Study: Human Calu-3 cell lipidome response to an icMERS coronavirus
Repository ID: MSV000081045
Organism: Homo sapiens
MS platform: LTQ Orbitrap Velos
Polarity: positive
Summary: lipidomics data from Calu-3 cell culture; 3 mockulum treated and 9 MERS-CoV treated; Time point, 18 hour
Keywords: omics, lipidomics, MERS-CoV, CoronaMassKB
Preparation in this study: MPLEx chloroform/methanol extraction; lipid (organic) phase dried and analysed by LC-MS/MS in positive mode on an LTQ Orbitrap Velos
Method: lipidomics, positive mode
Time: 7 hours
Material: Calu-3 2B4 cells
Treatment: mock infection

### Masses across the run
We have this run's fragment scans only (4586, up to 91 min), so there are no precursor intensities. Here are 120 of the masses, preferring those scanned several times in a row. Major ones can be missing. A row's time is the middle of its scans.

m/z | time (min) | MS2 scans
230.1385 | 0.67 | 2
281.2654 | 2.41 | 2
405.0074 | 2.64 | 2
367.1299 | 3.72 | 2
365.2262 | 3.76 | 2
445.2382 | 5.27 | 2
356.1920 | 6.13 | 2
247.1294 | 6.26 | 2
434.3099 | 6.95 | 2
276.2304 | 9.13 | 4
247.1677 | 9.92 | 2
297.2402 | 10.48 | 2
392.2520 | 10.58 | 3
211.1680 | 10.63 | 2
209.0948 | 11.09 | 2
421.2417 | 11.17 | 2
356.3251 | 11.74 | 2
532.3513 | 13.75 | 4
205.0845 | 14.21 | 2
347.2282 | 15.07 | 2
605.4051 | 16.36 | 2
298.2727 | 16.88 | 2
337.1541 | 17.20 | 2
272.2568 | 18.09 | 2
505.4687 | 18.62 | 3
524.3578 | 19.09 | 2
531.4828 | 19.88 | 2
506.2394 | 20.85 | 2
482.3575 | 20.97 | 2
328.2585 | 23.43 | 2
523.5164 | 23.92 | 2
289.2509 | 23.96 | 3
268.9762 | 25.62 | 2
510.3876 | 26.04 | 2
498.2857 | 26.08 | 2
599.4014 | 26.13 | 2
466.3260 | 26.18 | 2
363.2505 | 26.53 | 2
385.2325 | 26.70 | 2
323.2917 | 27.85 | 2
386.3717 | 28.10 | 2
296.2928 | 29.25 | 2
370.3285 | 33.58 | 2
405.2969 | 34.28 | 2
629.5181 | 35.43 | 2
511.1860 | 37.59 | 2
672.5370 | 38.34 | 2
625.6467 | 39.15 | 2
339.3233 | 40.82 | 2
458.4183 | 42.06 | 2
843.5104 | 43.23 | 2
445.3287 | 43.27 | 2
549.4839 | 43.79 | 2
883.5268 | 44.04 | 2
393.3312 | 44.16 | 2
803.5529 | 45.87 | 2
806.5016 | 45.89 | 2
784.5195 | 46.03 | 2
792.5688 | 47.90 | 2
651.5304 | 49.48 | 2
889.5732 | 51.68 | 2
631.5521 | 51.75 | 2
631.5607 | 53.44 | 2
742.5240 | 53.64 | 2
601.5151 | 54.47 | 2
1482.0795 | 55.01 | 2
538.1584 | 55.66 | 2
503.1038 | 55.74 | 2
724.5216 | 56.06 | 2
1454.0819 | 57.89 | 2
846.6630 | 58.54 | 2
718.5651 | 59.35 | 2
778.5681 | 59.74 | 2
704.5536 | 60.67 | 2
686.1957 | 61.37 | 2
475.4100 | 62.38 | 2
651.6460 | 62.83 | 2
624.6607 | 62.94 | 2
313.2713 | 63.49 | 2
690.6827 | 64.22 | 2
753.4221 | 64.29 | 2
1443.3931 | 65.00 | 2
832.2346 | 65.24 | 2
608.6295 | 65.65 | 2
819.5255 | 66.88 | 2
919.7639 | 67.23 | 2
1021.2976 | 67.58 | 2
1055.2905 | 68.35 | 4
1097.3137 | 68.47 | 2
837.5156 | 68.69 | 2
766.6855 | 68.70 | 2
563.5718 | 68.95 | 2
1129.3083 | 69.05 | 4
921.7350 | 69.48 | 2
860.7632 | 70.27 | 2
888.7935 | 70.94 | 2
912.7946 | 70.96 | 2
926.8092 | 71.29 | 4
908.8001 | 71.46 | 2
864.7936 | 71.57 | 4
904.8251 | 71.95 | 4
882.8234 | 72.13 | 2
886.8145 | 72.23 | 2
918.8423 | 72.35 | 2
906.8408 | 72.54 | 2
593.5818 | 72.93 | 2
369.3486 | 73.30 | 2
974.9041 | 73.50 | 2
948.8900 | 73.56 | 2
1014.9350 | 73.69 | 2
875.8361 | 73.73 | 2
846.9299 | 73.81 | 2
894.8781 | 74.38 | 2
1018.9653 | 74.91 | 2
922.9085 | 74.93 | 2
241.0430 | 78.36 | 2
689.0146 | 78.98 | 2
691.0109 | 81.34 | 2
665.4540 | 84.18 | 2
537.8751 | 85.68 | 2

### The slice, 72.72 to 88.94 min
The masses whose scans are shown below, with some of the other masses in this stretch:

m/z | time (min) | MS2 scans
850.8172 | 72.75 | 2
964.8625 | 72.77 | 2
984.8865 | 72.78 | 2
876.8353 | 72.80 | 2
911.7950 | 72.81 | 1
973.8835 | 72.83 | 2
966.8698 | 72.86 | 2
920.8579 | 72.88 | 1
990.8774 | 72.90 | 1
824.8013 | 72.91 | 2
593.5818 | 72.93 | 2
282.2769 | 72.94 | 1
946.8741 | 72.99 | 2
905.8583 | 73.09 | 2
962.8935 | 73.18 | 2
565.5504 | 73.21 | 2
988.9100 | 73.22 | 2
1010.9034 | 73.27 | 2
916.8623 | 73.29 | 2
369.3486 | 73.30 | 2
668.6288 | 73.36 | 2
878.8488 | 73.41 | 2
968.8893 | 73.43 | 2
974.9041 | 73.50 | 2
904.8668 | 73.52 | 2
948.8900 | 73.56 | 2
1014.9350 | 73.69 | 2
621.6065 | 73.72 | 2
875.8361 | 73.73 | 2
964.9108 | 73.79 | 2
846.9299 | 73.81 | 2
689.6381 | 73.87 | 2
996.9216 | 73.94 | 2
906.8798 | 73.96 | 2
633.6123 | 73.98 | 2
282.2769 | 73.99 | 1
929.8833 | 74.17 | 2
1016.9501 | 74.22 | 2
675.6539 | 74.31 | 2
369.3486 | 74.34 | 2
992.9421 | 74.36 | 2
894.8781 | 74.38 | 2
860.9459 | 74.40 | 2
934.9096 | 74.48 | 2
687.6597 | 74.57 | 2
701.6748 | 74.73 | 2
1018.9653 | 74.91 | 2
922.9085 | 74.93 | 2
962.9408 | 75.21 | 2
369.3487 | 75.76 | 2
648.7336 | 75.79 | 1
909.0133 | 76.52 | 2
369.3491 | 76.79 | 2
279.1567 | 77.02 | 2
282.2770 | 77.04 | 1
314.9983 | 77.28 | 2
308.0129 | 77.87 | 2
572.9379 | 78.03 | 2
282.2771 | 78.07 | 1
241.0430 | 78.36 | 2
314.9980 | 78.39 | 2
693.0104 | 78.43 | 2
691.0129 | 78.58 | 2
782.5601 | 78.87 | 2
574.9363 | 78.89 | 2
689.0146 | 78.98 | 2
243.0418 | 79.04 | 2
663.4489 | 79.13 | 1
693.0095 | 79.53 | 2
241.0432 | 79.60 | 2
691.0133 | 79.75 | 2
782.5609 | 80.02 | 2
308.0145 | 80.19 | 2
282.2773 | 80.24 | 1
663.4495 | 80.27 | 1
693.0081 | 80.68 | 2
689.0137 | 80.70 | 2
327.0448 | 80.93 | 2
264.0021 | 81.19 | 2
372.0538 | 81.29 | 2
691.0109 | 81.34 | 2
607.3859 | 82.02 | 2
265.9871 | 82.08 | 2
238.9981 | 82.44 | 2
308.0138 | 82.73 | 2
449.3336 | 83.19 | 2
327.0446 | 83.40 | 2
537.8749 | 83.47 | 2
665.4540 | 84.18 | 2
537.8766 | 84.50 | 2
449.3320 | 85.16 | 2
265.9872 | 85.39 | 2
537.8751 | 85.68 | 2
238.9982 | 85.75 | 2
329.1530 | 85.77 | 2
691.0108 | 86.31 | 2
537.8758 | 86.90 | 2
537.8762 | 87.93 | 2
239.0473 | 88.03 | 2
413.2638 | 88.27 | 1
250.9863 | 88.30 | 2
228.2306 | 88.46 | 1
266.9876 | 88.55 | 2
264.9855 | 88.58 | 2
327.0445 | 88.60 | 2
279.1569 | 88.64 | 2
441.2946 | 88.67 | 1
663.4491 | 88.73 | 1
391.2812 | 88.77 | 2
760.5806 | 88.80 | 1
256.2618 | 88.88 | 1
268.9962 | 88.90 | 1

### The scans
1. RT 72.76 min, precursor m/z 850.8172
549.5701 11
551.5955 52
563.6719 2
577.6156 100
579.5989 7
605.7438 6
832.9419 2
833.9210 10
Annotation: Best ion formula, uncertain: C54H108NO5+. A better scan would help confirm this. Confidence 0.82.

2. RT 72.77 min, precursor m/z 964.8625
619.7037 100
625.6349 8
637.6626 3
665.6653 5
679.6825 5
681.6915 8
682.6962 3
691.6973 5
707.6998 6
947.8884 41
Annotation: Best ion formula, uncertain: C63H114NO5+. A better scan would help confirm this.

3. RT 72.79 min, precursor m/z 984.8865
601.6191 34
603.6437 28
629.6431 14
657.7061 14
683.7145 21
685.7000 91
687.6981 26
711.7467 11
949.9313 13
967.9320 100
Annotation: Best ion formula, uncertain: C63H118NO6+. A better scan would help confirm this.

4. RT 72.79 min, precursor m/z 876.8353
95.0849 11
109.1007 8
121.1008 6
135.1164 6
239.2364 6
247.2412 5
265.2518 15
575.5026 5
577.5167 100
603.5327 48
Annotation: Ion C56H110NO5+; neutral C56H106O5, RDBE 4; structure open.
Annotated peaks: m/z 95.0849 C7H11+; m/z 109.1007 C8H13+; m/z 121.1008 C9H13+; m/z 135.1164 C10H15+; m/z 239.2364 C16H31O+; m/z 247.2412 C18H31+; m/z 265.2518 C18H33O+; m/z 577.5167 C37H69O4+

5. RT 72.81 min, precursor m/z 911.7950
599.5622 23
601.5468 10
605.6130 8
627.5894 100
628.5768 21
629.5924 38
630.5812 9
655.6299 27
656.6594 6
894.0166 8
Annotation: Best ion formula, uncertain: C54H107N2O8+. Confidence 0.53.
Annotated peaks: m/z 601.5468 C35H73N2O5+; m/z 627.5894 C39H79O5+; m/z 655.6299 C40H83N2O4+

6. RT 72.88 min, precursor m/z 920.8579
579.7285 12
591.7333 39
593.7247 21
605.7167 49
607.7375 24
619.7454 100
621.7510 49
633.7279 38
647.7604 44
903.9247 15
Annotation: Best ion formula, uncertain: C58H114NO6+.

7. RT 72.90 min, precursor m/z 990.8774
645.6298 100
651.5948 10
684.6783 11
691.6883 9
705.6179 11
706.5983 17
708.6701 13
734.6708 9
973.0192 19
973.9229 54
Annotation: Best ion formula, uncertain: C65H116NO5+. Confidence 0.53.
Annotated peaks: m/z 645.6298 C47H81+; m/z 684.6783 C47H88O2+•; m/z 705.6179 C48H81O3+

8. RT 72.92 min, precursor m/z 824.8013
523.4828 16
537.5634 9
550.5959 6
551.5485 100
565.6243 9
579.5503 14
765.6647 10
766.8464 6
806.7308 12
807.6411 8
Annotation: Best ion formula, uncertain: C52H106NO5+.

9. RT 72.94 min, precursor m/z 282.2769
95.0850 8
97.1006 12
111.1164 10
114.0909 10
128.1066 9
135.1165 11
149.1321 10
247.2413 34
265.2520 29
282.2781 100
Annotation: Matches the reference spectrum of FA 18:1 amide: C18H35NO, ion [M+H]+. Double-bond position and branching are not determined.
Annotated peaks: m/z 95.0850 C7H11+; m/z 97.1006 C7H13+; m/z 111.1164 C8H15+; m/z 114.0909 C6H12NO+; m/z 128.1066 C7H14NO+; m/z 135.1165 C10H15+; m/z 149.1321 C11H17+; m/z 247.2413 C18H31+ loss of H2O + NH3; m/z 265.2520 C18H33O+ loss of NH3; m/z 282.2781 precursor

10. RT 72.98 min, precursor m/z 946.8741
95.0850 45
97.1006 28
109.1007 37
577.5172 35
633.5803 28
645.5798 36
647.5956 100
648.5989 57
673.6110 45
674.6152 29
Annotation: Level 3: TG 57:2 | C60H112O6 | [M+NH4]+.
Annotated peaks: m/z 95.0850 C7H11+; m/z 97.1006 C7H13+; m/z 109.1007 C8H13+; m/z 577.5172 C37H69O4+; m/z 633.5803 C41H77O4+; m/z 645.5798 C42H77O4+; m/z 647.5956 C42H79O4+; m/z 673.6110 C44H81O4+

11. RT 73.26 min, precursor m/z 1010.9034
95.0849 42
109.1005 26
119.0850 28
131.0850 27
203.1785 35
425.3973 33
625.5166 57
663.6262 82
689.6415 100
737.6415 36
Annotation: Level 3: TG 62:5 | C65H116O6 | [M+NH4]+. Only the total of carbons and double bonds is known.
Annotated peaks: m/z 95.0849 C7H11+; m/z 109.1005 C8H13+; m/z 119.0850 C9H11+; m/z 131.0850 C10H11+; m/z 203.1785 C15H23+; m/z 425.3973 C27H53O3+; m/z 625.5166 C41H69O4+; m/z 663.6262 C43H83O4+; m/z 689.6415 C45H85O4+; m/z 737.6415 C49H85O4+

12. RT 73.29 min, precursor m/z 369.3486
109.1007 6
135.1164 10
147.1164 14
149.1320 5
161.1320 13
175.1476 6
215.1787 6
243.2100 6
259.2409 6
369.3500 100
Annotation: Ion formula C27H45+; adduct and structure open. Confidence 1.00.
Annotated peaks: m/z 109.1007 C8H13+; m/z 135.1164 C10H15+; m/z 147.1164 C11H15+; m/z 149.1320 C11H17+; m/z 161.1320 C12H17+; m/z 175.1476 C13H19+; m/z 215.1787 C16H23+; m/z 243.2100 C18H27+; m/z 259.2409 C19H31+; m/z 369.3500 precursor

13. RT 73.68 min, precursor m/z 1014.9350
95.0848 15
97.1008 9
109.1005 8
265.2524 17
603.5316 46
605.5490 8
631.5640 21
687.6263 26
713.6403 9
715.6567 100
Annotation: Level 3: TG 62:3 | C65H120O6 | [M+NH4]+. Only the total of carbons and double bonds is known.
Annotated peaks: m/z 95.0848 C7H11+; m/z 97.1008 C7H13+; m/z 109.1005 C8H13+; m/z 265.2524 C18H33O+; m/z 603.5316 C39H71O4+; m/z 605.5490 C39H73O4+; m/z 631.5640 C41H75O4+; m/z 687.6263 C45H83O4+; m/z 713.6403 C47H85O4+; m/z 715.6567 C47H87O4+

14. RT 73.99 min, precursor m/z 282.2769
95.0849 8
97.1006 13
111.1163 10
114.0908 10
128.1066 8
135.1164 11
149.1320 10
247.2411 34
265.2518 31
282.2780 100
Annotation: [M+H]+ of FA 18:1 amide, C18H35NO; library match, given at the level the spectrum supports. The chain is known only by its carbons and double bonds.
Annotated peaks: m/z 95.0849 C7H11+; m/z 97.1006 C7H13+; m/z 111.1163 C8H15+; m/z 114.0908 C6H12NO+; m/z 128.1066 C7H14NO+; m/z 135.1164 C10H15+; m/z 149.1320 C11H17+; m/z 247.2411 C18H31+ loss of H2O + NH3; m/z 265.2518 C18H33O+ loss of NH3; m/z 282.2780 precursor

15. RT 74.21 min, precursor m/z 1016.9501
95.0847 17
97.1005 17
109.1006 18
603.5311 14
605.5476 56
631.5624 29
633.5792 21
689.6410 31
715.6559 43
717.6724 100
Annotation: Level 3: TG 62:2 | C65H122O6 | [M+NH4]+.
Annotated peaks: m/z 95.0847 C7H11+; m/z 97.1005 C7H13+; m/z 109.1006 C8H13+; m/z 603.5311 C39H71O4+; m/z 605.5476 C39H73O4+; m/z 631.5624 C41H75O4+; m/z 633.5792 C41H77O4+; m/z 689.6410 C45H85O4+; m/z 715.6559 C47H87O4+; m/z 717.6724 C47H89O4+

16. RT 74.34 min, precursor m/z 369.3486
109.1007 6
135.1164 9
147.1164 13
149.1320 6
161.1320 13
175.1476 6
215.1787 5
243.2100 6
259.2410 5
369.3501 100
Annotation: Ion formula C27H45+; adduct and structure open. Confidence 1.00. Class: Steroids and steroid derivatives.
Annotated peaks: m/z 109.1007 C8H13+; m/z 135.1164 C10H15+; m/z 147.1164 C11H15+; m/z 149.1320 C11H17+; m/z 161.1320 C12H17+; m/z 175.1476 C13H19+; m/z 215.1787 C16H23+; m/z 243.2100 C18H27+; m/z 259.2410 C19H31+; m/z 369.3501 precursor

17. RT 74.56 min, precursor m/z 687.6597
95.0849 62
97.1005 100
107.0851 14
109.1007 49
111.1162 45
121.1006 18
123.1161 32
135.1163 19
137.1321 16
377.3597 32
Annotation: Best formula C46H86O3 as [M+H]+; not identified further.
Annotated peaks: m/z 95.0849 C7H11+; m/z 97.1005 C7H13+; m/z 107.0851 C8H11+; m/z 109.1007 C8H13+; m/z 111.1162 C8H15+; m/z 121.1006 C9H13+; m/z 123.1161 C9H15+; m/z 135.1163 C10H15+; m/z 137.1321 C10H17+

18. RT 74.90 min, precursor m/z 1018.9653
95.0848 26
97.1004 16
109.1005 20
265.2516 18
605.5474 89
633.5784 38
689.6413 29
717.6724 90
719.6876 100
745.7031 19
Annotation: Lipid: TG 62:1 (C65H124O6, [M+NH4]+).
Annotated peaks: m/z 95.0848 C7H11+; m/z 97.1004 C7H13+; m/z 109.1005 C8H13+; m/z 265.2516 C18H33O+; m/z 605.5474 C39H73O4+; m/z 633.5784 C41H77O4+; m/z 689.6413 C45H85O4+; m/z 717.6724 C47H89O4+; m/z 719.6876 C47H91O4+; m/z 745.7031 C49H93O4+

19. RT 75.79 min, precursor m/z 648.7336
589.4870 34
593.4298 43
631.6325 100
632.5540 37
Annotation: Best ion formula, uncertain: C45H94N+. A better scan would help confirm this.

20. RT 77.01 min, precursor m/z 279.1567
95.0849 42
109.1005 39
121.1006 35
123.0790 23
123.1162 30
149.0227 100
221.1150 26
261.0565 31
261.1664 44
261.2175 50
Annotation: Ion formula C16H23O4+; adduct and structure open. Confidence 0.97.
Ranked candidates for C16H22O4 [M+H]+: Dibutyl phthalate, CCCCOC(=O)c1ccccc1C(=O)OCCCC, p=7%; Octyl hydrogen phthalate, CCCCCCCCOC(=O)c1ccccc1C(=O)O, p=3%; something else, p=90%
Annotated peaks: m/z 95.0849 C7H11+; m/z 109.1005 C8H13+; m/z 121.1006 C9H13+; m/z 123.1162 C9H15+; m/z 149.0227 C8H5O3+

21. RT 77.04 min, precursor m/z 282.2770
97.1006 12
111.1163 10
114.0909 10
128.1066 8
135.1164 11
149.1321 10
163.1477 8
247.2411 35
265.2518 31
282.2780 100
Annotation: FA 18:1 amide, C18H35NO, [M+H]+ (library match). The chain is known only by its carbons and double bonds.
Annotated peaks: m/z 97.1006 C7H13+; m/z 111.1163 C8H15+; m/z 114.0909 C6H12NO+; m/z 128.1066 C7H14NO+; m/z 135.1164 C10H15+; m/z 149.1321 C11H17+; m/z 247.2411 C18H31+ loss of H2O + NH3; m/z 265.2518 C18H33O+ loss of NH3; m/z 282.2780 precursor

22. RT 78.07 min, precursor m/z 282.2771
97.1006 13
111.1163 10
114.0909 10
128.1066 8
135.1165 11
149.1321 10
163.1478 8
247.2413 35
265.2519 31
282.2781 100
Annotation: Lipid FA 18:1 amide (C18H35NO, [M+H]+), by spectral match.
Annotated peaks: m/z 97.1006 C7H13+; m/z 111.1163 C8H15+; m/z 114.0909 C6H12NO+; m/z 128.1066 C7H14NO+; m/z 135.1165 C10H15+; m/z 149.1321 C11H17+; m/z 247.2413 C18H31+ loss of H2O + NH3; m/z 265.2519 C18H33O+ loss of NH3; m/z 282.2781 precursor

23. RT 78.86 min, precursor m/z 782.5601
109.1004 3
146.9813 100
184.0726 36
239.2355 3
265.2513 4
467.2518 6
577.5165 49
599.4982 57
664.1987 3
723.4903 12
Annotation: Lipid PC 34:1 (C42H82NO8P, [M+Na]+); chains and positions are not fixed. Confidence 0.97.
Annotated peaks: m/z 146.9813 C2H5NaO4P+; m/z 467.2518 C23H41NaO6P+; m/z 599.4982 C37H68NaO4+; m/z 723.4903 C39H73NaO8P+ loss of C3H9N

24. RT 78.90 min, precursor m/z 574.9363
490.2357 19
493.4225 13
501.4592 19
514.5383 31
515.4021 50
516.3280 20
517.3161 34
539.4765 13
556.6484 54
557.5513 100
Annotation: Reads as inorganic or metal-containing ion. A better scan would help confirm this. Confidence 0.78.

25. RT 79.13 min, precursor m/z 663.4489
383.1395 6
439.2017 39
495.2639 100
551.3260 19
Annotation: Neutral formula C42H63O4P ([M+H]+); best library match Tris(2,4-di-tert-butylphenyl)phosphate, SMILES CC(C)(C)c1ccc(OP(=O)(Oc2ccc(C(C)(C)C)cc2C(C)(C)C)Oc2ccc(C(C)(C)C)cc2C(C)(C)C)c(C(C)(C)C)c1. Stereochemistry is not determined.
Annotated peaks: m/z 383.1395 C22H24O4P+; m/z 439.2017 C26H32O4P+; m/z 495.2639 C30H40O4P+; m/z 551.3260 C34H48O4P+

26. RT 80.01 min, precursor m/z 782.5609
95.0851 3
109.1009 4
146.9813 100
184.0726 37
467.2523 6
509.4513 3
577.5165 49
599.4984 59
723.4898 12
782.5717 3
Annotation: Lipid PC 34:1 (C42H82NO8P, [M+Na]+); chains and positions are not fixed. Confidence 0.97.
Annotated peaks: m/z 146.9813 C2H5NaO4P+; m/z 467.2523 C23H41NaO6P+; m/z 599.4984 C37H68NaO4+; m/z 723.4898 C39H73NaO8P+ loss of C3H9N; m/z 782.5717 precursor

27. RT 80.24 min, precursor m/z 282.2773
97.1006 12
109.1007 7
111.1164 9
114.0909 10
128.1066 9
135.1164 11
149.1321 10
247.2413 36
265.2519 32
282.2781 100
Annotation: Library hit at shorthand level: FA 18:1 amide | C18H35NO | [M+H]+. Double-bond position and branching are not determined.
Annotated peaks: m/z 97.1006 C7H13+; m/z 109.1007 C8H13+; m/z 111.1164 C8H15+; m/z 114.0909 C6H12NO+; m/z 128.1066 C7H14NO+; m/z 135.1164 C10H15+; m/z 149.1321 C11H17+; m/z 247.2413 C18H31+ loss of H2O + NH3; m/z 265.2519 C18H33O+ loss of NH3; m/z 282.2781 precursor

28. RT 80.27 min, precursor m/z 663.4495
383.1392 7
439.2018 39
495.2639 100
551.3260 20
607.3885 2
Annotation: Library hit: Tris(2,4-di-tert-butylphenyl)phosphate; C42H63O4P; [M+H]+; CC(C)(C)c1ccc(OP(=O)(Oc2ccc(C(C)(C)C)cc2C(C)(C)C)Oc2ccc(C(C)(C)C)cc2C(C)(C)C)c(C(C)(C)C)c1.
Annotated peaks: m/z 383.1392 C22H24O4P+; m/z 439.2018 C26H32O4P+; m/z 495.2639 C30H40O4P+; m/z 551.3260 C34H48O4P+; m/z 607.3885 C38H56O4P+ loss of C4H8

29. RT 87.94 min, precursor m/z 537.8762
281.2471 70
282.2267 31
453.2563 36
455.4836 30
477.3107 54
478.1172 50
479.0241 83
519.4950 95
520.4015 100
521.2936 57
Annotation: Reads as inorganic or metal-containing ion. A better scan would help confirm this. Confidence 0.78.

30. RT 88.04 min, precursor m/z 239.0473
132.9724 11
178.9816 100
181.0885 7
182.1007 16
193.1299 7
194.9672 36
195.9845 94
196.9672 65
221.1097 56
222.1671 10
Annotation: Reads as inorganic or metal-containing ion. A better scan would help confirm this. Confidence 0.75.

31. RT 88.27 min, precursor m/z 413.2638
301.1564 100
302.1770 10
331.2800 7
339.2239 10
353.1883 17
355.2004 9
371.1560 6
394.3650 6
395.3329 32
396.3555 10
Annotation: Best ion formula, uncertain: C24H38NaO4+. A better scan would help confirm this.

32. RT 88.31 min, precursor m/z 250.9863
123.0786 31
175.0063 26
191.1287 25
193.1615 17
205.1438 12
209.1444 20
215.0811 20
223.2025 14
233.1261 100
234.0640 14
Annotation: Reads as inorganic or metal-containing ion. A better scan would help confirm this. Confidence 0.78.

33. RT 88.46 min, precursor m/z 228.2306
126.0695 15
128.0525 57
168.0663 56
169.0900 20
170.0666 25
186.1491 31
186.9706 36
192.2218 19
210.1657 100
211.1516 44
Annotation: Best ion formula, uncertain: C14H30NO+. Much of the strong signal is not assigned to this ion.

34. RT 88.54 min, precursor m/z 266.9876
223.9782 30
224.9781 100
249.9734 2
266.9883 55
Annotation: Reads as inorganic or metal-containing ion. Confidence 0.80.

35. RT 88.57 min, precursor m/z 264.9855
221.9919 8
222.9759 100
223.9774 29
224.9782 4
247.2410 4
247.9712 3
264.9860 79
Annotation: Losses from the precursor: C2H2O to 222.9759. Formula candidates: C4H11O9P2+, score 0.10.

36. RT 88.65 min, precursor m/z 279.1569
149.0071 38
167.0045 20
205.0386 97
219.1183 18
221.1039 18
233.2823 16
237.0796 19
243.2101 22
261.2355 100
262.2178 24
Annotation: Ion formula C16H23O4+; adduct and structure open. A better scan would help confirm this. Much of the strong signal is not assigned to this ion.

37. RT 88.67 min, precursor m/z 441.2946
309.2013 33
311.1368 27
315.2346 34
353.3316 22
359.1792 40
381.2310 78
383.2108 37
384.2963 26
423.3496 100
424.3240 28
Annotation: Best ion formula, uncertain: C28H41O4+. A better scan would help confirm this.

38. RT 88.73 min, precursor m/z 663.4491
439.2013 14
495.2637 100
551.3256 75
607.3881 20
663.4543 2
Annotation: Tentatively Tris(2,4-di-tert-butylphenyl)phosphate, CC(C)(C)c1ccc(OP(=O)(Oc2ccc(C(C)(C)C)cc2C(C)(C)C)Oc2ccc(C(C)(C)C)cc2C(C)(C)C)c(C(C)(C)C)c1 (C42H63O4P, [M+H]+). Confidence 0.54.
Ranked candidates for C42H63O4P [M+H]+: Tris(2,4-di-tert-butylphenyl)phosphate, CC(C)(C)c1ccc(OP(=O)(Oc2ccc(C(C)(C)C)cc2C(C)(C)C)Oc2ccc(C(C)(C)C)cc2C(C)(C)C)c(C(C)(C)C)c1, p=54%; tris(3,5-ditert-butylphenyl) phosphate, CC(C)(C)c1cc(OP(=O)(Oc2cc(C(C)(C)C)cc(C(C)(C)C)c2)Oc2cc(C(C)(C)C)cc(C(C)(C)C)c2)cc(C(C)(C)C)c1, p=4%; something else, p=42%
Annotated peaks: m/z 439.2013 C26H32O4P+; m/z 495.2637 C30H40O4P+; m/z 551.3256 C34H48O4P+; m/z 607.3881 C38H56O4P+ loss of C4H8; m/z 663.4543 precursor

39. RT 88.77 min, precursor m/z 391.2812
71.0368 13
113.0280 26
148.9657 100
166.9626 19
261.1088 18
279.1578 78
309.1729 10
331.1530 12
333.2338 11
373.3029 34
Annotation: Best ion formula, uncertain: C24H39O4+. Much of the strong signal is not assigned to this ion.

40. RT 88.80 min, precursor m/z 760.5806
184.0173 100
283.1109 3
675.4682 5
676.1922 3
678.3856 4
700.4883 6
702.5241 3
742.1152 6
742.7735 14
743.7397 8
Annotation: Best ion formula, uncertain: C42H83NO8P+. A better scan would help confirm this.

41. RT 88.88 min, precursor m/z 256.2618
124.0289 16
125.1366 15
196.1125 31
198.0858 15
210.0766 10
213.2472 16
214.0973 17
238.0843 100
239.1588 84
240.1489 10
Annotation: Best ion formula, uncertain: C16H34NO+. Much of the strong signal is not assigned to this ion.

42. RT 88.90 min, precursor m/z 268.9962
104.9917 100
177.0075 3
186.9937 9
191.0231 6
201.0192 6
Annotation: Probably not a sample metabolite as such: salt cluster ion, C6H9O6Na4+. Confidence 0.97.

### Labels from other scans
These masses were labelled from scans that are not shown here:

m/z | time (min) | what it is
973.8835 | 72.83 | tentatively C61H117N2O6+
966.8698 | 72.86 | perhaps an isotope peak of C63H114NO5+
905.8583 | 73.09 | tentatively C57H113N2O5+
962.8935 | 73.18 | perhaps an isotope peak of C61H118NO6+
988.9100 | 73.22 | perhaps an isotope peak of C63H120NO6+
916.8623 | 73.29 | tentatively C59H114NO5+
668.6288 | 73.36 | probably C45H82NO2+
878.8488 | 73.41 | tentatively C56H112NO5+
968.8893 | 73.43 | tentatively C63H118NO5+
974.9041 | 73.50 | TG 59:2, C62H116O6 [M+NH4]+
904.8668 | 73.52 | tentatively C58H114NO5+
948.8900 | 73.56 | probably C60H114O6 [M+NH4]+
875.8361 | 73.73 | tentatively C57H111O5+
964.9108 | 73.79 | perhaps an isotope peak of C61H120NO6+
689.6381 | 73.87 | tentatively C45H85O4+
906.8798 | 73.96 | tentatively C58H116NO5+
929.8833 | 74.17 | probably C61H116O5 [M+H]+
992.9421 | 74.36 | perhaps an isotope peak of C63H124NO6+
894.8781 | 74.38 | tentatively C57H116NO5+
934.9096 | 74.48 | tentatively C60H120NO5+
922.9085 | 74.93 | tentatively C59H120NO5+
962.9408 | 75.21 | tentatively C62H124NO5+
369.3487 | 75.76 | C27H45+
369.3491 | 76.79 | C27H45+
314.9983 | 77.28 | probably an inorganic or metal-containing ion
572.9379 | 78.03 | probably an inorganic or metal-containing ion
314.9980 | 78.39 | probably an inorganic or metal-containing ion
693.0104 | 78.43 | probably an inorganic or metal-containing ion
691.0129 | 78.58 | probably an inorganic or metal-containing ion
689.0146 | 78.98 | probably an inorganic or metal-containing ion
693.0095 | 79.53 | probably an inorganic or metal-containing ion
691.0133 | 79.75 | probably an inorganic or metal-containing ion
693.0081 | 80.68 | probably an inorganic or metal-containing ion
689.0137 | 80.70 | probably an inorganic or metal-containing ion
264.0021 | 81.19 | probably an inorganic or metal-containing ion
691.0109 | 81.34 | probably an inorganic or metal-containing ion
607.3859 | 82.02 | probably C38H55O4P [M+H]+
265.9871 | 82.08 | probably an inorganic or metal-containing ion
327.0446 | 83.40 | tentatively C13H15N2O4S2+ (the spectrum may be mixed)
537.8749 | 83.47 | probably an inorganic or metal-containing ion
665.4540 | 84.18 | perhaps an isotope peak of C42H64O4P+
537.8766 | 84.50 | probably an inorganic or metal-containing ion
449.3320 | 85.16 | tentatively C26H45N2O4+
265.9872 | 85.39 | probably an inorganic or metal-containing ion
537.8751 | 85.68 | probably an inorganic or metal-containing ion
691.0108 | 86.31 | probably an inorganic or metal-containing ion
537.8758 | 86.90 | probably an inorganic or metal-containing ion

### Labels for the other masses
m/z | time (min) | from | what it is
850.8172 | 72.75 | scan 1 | tentatively C54H108NO5+
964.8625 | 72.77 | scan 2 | tentatively C63H114NO5+
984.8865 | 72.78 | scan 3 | tentatively C63H118NO6+
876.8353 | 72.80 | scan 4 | C56H110NO5+
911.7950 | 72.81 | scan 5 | tentatively C54H107N2O8+
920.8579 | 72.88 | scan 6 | tentatively C58H114NO6+
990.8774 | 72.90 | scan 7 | tentatively C65H116NO5+
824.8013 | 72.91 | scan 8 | tentatively C52H106NO5+
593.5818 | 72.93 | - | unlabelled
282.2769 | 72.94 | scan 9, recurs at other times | putatively FA 18:1 amide, C18H35NO [M+H]+, usually a lab contaminant (perhaps background, or a peak's tail)
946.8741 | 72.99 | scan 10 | TG 57:2, C60H112O6 [M+NH4]+
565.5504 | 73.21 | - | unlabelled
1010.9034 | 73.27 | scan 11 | TG 62:5, C65H116O6 [M+NH4]+
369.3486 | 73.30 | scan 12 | C27H45+
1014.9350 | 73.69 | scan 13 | TG 62:3, C65H120O6 [M+NH4]+
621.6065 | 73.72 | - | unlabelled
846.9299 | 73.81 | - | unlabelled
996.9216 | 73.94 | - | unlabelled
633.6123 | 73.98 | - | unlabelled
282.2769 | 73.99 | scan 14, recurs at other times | putatively FA 18:1 amide, C18H35NO [M+H]+, usually a lab contaminant (perhaps background, or a peak's tail)
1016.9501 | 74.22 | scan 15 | TG 62:2, C65H122O6 [M+NH4]+
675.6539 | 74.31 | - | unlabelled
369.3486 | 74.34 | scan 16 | C27H45+
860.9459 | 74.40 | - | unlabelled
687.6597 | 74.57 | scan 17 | probably C46H86O3 [M+H]+
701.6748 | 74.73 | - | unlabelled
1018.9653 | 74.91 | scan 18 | TG 62:1, C65H124O6 [M+NH4]+
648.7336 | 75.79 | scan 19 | tentatively C45H94N+
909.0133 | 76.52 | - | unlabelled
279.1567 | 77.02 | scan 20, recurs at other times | C16H23O4+ (perhaps background, or a peak's tail)
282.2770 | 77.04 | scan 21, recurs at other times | putatively FA 18:1 amide, C18H35NO [M+H]+, usually a lab contaminant (perhaps background, or a peak's tail)
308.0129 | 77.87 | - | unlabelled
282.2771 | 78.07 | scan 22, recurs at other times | putatively FA 18:1 amide, C18H35NO [M+H]+, usually a lab contaminant (perhaps background, or a peak's tail)
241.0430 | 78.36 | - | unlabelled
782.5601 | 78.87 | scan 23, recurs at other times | PC 34:1, C42H82NO8P [M+Na]+ (perhaps background, or a peak's tail)
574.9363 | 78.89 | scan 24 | probably an inorganic or metal-containing ion
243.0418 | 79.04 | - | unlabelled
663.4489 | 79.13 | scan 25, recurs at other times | putatively Tris(2,4-di-tert-butylphenyl)phosphate, C42H63O4P [M+H]+, usually a lab contaminant (perhaps background, or a peak's tail)
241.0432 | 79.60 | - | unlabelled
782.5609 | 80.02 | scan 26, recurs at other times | PC 34:1, C42H82NO8P [M+Na]+ (perhaps background, or a peak's tail)
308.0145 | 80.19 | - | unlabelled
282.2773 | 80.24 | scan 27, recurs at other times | putatively FA 18:1 amide, C18H35NO [M+H]+, usually a lab contaminant (perhaps background, or a peak's tail)
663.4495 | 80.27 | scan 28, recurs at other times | putatively Tris(2,4-di-tert-butylphenyl)phosphate, C42H63O4P [M+H]+, usually a lab contaminant (perhaps background, or a peak's tail)
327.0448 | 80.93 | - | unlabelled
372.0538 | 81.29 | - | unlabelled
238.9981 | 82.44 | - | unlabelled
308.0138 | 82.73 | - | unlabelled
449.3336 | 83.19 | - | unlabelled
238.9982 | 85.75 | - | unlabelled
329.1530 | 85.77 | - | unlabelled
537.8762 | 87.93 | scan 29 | probably an inorganic or metal-containing ion
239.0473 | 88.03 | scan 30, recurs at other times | probably an inorganic or metal-containing ion (perhaps background, or a peak's tail)
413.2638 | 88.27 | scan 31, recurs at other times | tentatively C24H38NaO4+ (perhaps background, or a peak's tail)
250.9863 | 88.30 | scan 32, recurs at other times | probably an inorganic or metal-containing ion (perhaps background, or a peak's tail)
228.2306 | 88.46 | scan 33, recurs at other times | tentatively C14H30NO+ (the spectrum may be mixed) (perhaps background, or a peak's tail)
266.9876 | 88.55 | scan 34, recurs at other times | probably an inorganic or metal-containing ion (perhaps background, or a peak's tail)
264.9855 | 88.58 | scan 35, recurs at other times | unlabelled (perhaps background, or a peak's tail)
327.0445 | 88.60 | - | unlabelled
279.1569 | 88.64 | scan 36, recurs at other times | probably C16H23O4+ (the spectrum may be mixed) (perhaps background, or a peak's tail)
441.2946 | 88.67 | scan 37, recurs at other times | tentatively C28H41O4+ (perhaps background, or a peak's tail)
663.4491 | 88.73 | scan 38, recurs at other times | tentatively Tris(2,4-di-tert-butylphenyl)phosphate, C42H63O4P [M+H]+, usually a lab contaminant (perhaps background, or a peak's tail)
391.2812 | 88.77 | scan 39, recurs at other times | tentatively C24H39O4+ (the spectrum may be mixed) (perhaps background, or a peak's tail)
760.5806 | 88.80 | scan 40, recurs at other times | tentatively C42H83NO8P+ (perhaps background, or a peak's tail)
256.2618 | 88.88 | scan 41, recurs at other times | tentatively C16H34NO+ (the spectrum may be mixed) (perhaps background, or a peak's tail)
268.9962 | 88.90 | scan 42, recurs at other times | probably a salt cluster ion (perhaps background, or a peak's tail)